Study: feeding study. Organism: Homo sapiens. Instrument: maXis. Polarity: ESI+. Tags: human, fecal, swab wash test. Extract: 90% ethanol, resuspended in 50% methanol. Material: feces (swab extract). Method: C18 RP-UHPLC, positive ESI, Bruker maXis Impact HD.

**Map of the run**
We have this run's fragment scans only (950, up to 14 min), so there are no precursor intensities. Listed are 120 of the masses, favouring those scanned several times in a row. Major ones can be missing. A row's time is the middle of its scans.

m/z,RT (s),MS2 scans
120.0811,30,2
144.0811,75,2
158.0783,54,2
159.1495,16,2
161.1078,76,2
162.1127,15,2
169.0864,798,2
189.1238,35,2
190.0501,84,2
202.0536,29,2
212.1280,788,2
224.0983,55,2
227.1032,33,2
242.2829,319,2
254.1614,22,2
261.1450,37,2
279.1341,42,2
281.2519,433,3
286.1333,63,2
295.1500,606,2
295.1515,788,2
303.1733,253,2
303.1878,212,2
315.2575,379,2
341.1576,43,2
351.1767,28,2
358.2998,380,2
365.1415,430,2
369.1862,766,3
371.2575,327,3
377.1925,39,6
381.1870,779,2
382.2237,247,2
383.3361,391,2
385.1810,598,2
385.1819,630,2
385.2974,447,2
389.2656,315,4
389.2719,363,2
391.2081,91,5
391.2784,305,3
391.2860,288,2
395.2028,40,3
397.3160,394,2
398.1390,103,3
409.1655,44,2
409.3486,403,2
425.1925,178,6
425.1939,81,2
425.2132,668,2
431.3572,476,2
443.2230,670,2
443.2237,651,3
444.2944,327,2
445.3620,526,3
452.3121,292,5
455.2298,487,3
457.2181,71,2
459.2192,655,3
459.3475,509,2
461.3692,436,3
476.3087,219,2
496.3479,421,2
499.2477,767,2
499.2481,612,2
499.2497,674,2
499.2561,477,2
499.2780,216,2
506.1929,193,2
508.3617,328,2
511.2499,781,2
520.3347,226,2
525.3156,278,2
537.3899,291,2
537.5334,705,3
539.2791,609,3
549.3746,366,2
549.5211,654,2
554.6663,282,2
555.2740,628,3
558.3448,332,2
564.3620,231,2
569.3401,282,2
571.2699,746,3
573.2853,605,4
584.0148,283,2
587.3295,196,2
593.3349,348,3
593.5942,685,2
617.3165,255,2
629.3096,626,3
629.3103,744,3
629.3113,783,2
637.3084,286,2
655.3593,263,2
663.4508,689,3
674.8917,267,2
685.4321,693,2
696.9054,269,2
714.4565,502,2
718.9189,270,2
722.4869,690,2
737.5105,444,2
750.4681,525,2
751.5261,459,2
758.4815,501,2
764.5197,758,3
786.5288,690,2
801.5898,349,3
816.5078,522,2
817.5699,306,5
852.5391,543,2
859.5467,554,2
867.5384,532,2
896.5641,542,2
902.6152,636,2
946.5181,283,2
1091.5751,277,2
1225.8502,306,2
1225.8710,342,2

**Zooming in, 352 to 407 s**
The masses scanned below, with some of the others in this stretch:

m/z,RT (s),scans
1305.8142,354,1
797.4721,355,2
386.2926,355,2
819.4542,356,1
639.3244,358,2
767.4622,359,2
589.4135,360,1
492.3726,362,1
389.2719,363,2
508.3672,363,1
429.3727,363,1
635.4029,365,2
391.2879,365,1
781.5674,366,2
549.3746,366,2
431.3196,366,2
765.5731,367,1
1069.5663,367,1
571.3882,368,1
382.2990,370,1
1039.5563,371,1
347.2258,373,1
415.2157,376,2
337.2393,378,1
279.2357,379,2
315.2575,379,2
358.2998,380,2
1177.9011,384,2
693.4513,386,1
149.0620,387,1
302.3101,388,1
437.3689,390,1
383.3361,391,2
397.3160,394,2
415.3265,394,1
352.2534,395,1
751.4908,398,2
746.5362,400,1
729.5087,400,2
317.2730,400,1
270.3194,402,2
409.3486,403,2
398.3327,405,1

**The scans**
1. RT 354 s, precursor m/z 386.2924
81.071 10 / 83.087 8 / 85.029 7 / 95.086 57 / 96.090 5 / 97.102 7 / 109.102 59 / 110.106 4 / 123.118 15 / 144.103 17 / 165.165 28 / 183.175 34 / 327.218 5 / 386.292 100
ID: Likely formula C21H39NO5 ([M+H]+, ion C21H40NO5+).
Fragment ions: 386.292 C21H40NO5+ (precursor) | 327.218 C18H31O5+ (loss of C3H9N) | 183.175 C12H23O+ | 165.165 C12H21+ | 144.103 C7H14NO2+ | 123.118 C9H15+ | 109.102 C8H13+ | 97.102 C7H13+ | 95.086 C7H11+ | 85.029 C4H5O2+ | 83.087 C6H11+ | 81.071 C6H9+

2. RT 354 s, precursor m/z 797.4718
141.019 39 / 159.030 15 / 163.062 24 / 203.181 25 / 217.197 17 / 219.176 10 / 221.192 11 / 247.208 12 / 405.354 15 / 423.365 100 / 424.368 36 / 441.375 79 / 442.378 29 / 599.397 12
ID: [M+H]+ of C42H68O14; a weak lead is Soyasaponin III, CC1(C)CC(O)C2(C)CCC3(C)C(=CCC4C5(C)CCC(OC6OC(C(=O)O)C(O)C(O)C6OC6OC(CO)C(O)C(O)C6O)C(C)(CO)C5CCC43C)C2C1 or something close to it. Class: Prenol lipids.
Structure candidates for C42H68O14 [M+H]+, most likely first: 0.43 Soyasaponin III, CC1(C)CC(O)C2(C)CCC3(C)C(=CCC4C5(C)CCC(OC6OC(C(=O)O)C(O)C(O)C6OC6OC(CO)C(O)C(O)C6O)C(C)(CO)C5CCC43C)C2C1 | 0.07 CC1(C)CC2C3=CCC4C5(C)CCC(OC6OC(C(=O)O)C(O)C(O)C6OC6OC(CO)C(O)C(O)C6O)C(C)(CO)C5CCC4(C)C3(C)CCC2(C)CC1O | 0.50 something else
Fragment ions: 441.375 C30H49O2+ | 423.365 C30H47O+ | 405.354 C30H45+ | 247.208 C17H27O+ | 221.192 C15H25O+ | 219.176 C15H23O+ | 217.197 C16H25+ | 203.181 C15H23+ | 163.062 C6H11O5+ | 159.030 C6H7O5+ | 141.019 C6H5O4+

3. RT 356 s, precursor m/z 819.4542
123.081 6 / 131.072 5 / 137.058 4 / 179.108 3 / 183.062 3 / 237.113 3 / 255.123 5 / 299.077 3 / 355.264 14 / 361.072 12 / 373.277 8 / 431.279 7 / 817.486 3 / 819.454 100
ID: Elutes with scan 2, and together they fit one molecule, C42H68O14, as [M+H]+ there and [M+Na]+ here. [M+Na]+ of C42H68O14; a weak lead is Soyasaponin III, CC1(C)CC(O)C2(C)CCC3(C)C(=CCC4C5(C)CCC(OC6OC(C(=O)O)C(O)C(O)C6OC6OC(CO)C(O)C(O)C6O)C(C)(CO)C5CCC43C)C2C1 or something close to it. This ion alone may not settle the call.
Fragment ions: 819.454 C42H68NaO14+ (precursor) | 373.277 C24H37O3+ | 183.062 C7H12NaO4+ | 179.108 C11H15O2+ | 131.072 C6H11O3+

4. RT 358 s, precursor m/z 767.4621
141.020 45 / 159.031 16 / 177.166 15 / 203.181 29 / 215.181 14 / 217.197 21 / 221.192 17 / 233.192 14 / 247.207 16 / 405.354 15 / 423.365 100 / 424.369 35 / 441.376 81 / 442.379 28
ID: [M+H]+ of C41H66O13; probably Soyasaponin IV, CC1(C)CC(O)C2(C)CCC3(C)C(=CCC4C5(C)CCC(OC6OC(C(=O)O)C(O)C(O)C6OC6OCC(O)C(O)C6O)C(C)(CO)C5CCC43C)C2C1 or a near isomer.
Structure candidates for C41H66O13 [M+H]+, most likely first: 0.22 Soyasaponin IV, CC1(C)CC(O)C2(C)CCC3(C)C(=CCC4C5(C)CCC(OC6OC(C(=O)O)C(O)C(O)C6OC6OCC(O)C(O)C6O)C(C)(CO)C5CCC43C)C2C1 | 0.05 CC1(C)CC(O)C2(C)CCC3(C)C(=CCC4C5(C)CCC(OC6OC(C(=O)O)C(O)C(O)C6OC6OC(CO)C(O)C6O)C(C)(CO)C5CCC43C)C2C1 | 0.73 something else
Fragment ions: 441.376 C30H49O2+ | 423.365 C30H47O+ | 405.354 C30H45+ | 247.207 C17H27O+ | 233.192 C16H25O+ | 221.192 C15H25O+ | 217.197 C16H25+ | 215.181 C16H23+ | 203.181 C15H23+ | 177.166 C13H21+ | 141.020 C6H5O4+

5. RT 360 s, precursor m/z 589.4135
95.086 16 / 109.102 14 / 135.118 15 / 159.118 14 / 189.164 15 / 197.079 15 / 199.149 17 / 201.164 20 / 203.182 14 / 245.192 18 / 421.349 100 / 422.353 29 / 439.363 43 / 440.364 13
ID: Likely formula C35H56O7 ([M+H]+, ion C35H57O7+).
Fragment ions: 421.349 C30H45O+ (loss of C5H12O6) | 245.192 C17H25O+ | 203.182 C15H23+ | 201.164 C15H21+ | 199.149 C15H19+ | 189.164 C14H21+ | 159.118 C12H15+ | 135.118 C10H15+ | 109.102 C8H13+ | 95.086 C7H11+

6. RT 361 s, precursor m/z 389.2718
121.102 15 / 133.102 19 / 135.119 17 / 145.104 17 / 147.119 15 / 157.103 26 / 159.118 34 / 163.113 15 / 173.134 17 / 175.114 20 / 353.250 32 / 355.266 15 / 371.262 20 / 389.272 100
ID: Ion formula C24H37O4+; adduct and structure open. Class: Steroids and steroid derivatives.
Fragment ions: 389.272 C24H37O4+ (precursor) | 371.262 C24H35O3+ (loss of H2O) | 353.250 C24H33O2+ (loss of 2 H2O) | 173.134 C13H17+ | 163.113 C11H15O+ | 159.118 C12H15+ | 157.103 C12H13+ | 135.119 C10H15+ | 133.102 C10H13+ | 121.102 C9H13+

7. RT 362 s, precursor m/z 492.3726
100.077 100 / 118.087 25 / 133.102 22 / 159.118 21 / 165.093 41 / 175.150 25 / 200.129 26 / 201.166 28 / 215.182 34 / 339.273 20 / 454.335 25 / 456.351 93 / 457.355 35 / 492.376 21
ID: [M+H]+ of C29H49NO5; probably Val-UDCA, CC(C)C(NC(=O)CCC(C)C1CCC2C3C(O)CC4CC(O)CCC4(C)C3CCC12C)C(=O)O or a near isomer. Class: Steroids and steroid derivatives.
Fragment ions: 456.351 C29H46NO3+ (loss of 2 H2O) | 215.182 C16H23+ | 201.166 C15H21+ | 200.129 C10H18NO3+ | 165.093 C10H13O2+ | 159.118 C12H15+ | 133.102 C10H13+ | 118.087 C5H12NO2+ | 100.077 C5H10NO+

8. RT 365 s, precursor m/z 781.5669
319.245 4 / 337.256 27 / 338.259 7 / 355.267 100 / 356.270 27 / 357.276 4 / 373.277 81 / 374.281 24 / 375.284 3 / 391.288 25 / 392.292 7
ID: Ion formula C48H77O8+; adduct and structure open. Class: Steroids and steroid derivatives.
Fragment ions: 391.288 C24H39O4+ | 373.277 C24H37O3+ | 355.267 C24H35O2+ | 337.256 C24H33O+

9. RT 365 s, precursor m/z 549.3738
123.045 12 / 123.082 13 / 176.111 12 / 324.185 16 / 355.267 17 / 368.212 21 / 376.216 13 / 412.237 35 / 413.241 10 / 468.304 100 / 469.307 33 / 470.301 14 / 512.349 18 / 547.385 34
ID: Unassigned.

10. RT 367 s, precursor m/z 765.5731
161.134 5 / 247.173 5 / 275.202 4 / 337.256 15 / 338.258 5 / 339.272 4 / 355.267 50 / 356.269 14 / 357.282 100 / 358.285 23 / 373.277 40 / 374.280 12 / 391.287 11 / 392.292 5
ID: Ion formula probably C48H77O7+.
Fragment ions: 391.287 C24H39O4+ | 373.277 C24H37O3+ | 357.282 C24H37O2+ | 355.267 C24H35O2+ | 339.272 C24H35O+ | 337.256 C24H33O+ | 161.134 C12H17+

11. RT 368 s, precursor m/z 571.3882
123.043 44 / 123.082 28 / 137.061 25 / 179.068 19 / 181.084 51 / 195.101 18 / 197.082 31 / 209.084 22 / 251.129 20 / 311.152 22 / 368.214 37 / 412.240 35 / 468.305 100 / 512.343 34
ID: No confident match or formula.

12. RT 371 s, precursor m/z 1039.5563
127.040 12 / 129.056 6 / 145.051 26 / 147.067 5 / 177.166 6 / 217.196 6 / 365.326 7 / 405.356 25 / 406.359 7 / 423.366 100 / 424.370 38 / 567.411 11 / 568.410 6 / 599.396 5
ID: [M+H]+ of C53H82O20; probably 3-Rha(1-2)Ara(1-2)GluA-22-DDMP Soyasaponenol B (NMR), CC1=C(O)C(=O)CC(OC2CC(C)(C)CC3C4=CCC5C6(C)CCC(OC7OC(C(=O)O)C(O)C(O)C7OC7OCC(O)C(O)C7OC7OC(C)C(O)C(O)C7O)C(C)(CO)C6CCC5(C)C4(C)CCC23C)O1 or a near isomer.
Fragment ions: 599.396 C36H55O7+ | 423.366 C30H47O+ | 217.196 C16H25+ | 177.166 C13H21+ | 147.067 C6H11O4+ | 145.051 C6H9O4+ | 129.056 C6H9O3+ | 127.040 C6H7O3+

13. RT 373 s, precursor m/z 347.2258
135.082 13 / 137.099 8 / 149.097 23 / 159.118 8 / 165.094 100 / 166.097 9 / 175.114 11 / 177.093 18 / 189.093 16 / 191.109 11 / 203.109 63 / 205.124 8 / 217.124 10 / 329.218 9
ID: Likely formula C21H30O4 ([M+H]+, ion C21H31O4+).
Structure candidates for C21H30O4 [M+H]+, most likely first: 0.13 Cc1c(C)c2c(c(C)c1O)C=CC(C)(CCCC(C)CCC(=O)O)O2 (in silico) | 0.87 something else
Fragment ions: 217.124 C14H17O2+ (loss of C7H14O2) | 205.124 C13H17O2+ (loss of C8H14O2) | 203.109 C13H15O2+ (loss of C8H16O2) | 189.093 C12H13O2+ (loss of C9H18O2) | 177.093 C11H13O2+ (loss of C10H18O2) | 175.114 C12H15O+ (loss of C9H16O3) | 159.118 C12H15+ (loss of C9H16O4) | 149.097 C10H13O+ (loss of C11H18O3)

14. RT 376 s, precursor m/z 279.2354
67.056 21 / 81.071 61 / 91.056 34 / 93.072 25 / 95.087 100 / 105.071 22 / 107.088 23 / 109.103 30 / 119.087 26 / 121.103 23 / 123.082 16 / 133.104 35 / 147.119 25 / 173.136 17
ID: Ion formula C18H31O2+; adduct and structure open.
Fragment ions: 121.103 C9H13+ (loss of C9H18O2) | 119.087 C9H11+ (loss of C9H20O2) | 109.103 C8H13+ (loss of C10H18O2) | 105.071 C8H9+ (loss of C10H22O2) | 91.056 C7H7+ (loss of C11H24O2) | 81.071 C6H9+ (loss of C12H22O2)

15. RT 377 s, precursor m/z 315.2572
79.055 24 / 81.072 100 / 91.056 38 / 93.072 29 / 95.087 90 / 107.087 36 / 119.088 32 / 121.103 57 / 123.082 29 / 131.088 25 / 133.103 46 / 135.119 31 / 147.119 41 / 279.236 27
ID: Losses from the precursor: 2 H2O to 279.236. Low-mass fragments fit 107.087 C8H11+, 95.087 C7H11+, 79.055 C6H7+.

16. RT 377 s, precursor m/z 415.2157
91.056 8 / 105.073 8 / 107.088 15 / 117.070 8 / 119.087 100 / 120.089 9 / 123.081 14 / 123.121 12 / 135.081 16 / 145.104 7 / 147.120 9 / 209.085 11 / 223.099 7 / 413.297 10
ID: Ion formula probably C24H31O6+. A better scan would help confirm this.
Fragment ions: 223.099 C12H15O4+ (loss of C12H16O2) | 135.081 C9H11O+ | 119.087 C9H11+ | 117.070 C9H9+ | 91.056 C7H7+

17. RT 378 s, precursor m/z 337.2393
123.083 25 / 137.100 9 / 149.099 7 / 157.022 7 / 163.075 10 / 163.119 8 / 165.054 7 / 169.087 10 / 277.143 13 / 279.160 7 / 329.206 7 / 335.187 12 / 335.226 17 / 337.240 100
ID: Ion formula probably C20H33O4+. The call may need more than this one scan.

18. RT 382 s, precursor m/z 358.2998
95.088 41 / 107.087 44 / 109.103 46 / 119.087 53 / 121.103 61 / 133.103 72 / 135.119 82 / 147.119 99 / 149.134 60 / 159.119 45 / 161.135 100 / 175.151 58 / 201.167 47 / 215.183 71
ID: Low-mass fragments fit 149.134 C11H17+, 109.103 C8H13+.

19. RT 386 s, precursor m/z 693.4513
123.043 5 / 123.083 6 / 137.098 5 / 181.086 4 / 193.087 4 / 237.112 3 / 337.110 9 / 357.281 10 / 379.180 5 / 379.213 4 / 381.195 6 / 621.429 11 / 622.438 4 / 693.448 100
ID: Low-mass fragments fit 137.098 C9H13O+.

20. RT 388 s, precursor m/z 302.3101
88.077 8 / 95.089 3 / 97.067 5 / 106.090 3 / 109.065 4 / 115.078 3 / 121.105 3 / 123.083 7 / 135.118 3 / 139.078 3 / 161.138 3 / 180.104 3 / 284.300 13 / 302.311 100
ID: Losses from the precursor: H2O to 284.300. Low-mass fragments fit 88.077 C4H10NO+.

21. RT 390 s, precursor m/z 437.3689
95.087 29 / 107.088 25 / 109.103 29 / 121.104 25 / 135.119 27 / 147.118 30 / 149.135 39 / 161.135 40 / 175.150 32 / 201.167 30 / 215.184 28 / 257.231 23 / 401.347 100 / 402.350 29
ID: Losses from the precursor: 2 H2O to 401.347. Low-mass fragments fit 147.118 C11H15+, 95.087 C7H11+.

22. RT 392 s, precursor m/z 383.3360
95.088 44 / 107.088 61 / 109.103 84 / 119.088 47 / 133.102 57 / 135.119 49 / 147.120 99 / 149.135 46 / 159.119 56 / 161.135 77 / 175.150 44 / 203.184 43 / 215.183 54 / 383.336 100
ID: Low-mass fragments fit 133.102 C10H13+.

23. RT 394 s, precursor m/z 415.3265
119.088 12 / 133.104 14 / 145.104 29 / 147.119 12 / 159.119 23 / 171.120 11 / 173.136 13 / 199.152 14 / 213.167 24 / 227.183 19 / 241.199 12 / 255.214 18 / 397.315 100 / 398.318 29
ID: Losses from the precursor: H2O to 397.315. Candidate ion formulas, none certain: C24H47O3S+, score 0.22.

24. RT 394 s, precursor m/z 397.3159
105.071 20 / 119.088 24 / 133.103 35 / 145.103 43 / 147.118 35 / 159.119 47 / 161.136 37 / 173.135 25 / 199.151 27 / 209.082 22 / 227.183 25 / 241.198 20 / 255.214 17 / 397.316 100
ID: Low-mass fragments fit 147.118 C11H15+, 133.103 C10H13+, 105.071 C8H9+.

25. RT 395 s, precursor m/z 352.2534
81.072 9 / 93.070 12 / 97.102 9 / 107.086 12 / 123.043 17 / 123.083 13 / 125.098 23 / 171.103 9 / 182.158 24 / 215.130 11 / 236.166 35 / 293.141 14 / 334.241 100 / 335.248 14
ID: Losses from the precursor: H2O to 334.241. Low-mass fragments fit 107.086 C8H11+, 97.102 C7H13+, 93.070 C7H9+.

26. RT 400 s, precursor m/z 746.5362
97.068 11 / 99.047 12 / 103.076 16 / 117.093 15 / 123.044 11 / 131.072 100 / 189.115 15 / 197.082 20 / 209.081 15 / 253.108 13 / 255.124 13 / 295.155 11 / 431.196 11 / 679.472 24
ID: Candidate ion formulas, none certain: C47H72NO6+, score 0.10.

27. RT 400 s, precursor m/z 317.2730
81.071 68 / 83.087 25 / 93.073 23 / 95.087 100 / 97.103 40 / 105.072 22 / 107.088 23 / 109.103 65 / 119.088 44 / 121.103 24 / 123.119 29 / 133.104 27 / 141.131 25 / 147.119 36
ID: Low-mass fragments fit 97.103 C7H13+, 95.087 C7H11+, 83.087 C6H11+, 81.071 C6H9+.

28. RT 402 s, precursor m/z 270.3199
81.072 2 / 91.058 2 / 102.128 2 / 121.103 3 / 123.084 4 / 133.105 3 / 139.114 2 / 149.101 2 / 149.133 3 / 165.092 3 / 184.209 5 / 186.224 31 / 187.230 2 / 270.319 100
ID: Not annotated.

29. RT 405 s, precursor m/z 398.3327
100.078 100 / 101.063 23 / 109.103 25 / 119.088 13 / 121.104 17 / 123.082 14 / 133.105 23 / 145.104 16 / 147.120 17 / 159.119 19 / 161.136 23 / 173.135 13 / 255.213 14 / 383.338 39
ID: Low-mass fragments fit 109.103 C8H13+.

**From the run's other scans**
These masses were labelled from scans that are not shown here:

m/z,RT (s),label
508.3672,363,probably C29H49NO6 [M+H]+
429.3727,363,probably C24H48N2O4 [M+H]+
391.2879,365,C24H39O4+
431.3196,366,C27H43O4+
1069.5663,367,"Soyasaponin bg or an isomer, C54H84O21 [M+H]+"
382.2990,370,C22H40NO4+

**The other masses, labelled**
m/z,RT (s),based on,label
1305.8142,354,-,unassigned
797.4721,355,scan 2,"tentatively Soyasaponin III or an isomer, C42H68O14 [M+H]+"
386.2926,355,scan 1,probably C21H39NO5 [M+H]+
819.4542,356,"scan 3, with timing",probably [M+Na]+ of the molecule that gives 797.4721 (tentatively Soyasaponin III or an isomer)
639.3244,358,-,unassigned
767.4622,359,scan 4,"likely Soyasaponin IV or an isomer, C41H66O13 [M+H]+"
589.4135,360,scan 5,probably C35H56O7 [M+H]+
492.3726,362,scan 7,"likely Val-UDCA or an isomer, C29H49NO5 [M+H]+"
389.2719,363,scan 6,C24H37O4+
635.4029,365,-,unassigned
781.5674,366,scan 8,C48H77O8+
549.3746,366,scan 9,unassigned
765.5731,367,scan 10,tentatively C48H77O7+
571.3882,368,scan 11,unassigned
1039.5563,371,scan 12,"likely 3-Rha(1-2)Ara(1-2)GluA-22-DDMP Soyasaponenol B (NMR) or an isomer, C53H82O20 [M+H]+"
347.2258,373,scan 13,probably C21H30O4 [M+H]+
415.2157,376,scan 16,tentatively C24H31O6+
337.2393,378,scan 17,tentatively C20H33O4+
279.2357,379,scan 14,C18H31O2+
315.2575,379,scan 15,unassigned
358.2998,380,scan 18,unassigned
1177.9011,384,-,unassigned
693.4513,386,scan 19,unassigned
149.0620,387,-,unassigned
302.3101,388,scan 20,unassigned
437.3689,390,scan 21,unassigned
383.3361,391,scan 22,unassigned
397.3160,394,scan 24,unassigned
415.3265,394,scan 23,unassigned
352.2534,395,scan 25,unassigned
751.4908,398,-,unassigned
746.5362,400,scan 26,unassigned
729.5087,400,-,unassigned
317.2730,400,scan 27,unassigned
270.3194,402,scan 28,unassigned
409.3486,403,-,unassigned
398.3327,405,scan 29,unassigned

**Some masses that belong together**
- At 355 s, 2 masses probably come from one molecule, tentatively Soyasaponin III or an isomer (C42H68O14): 797.4721 [M+H]+ and 819.4542 [M+Na]+.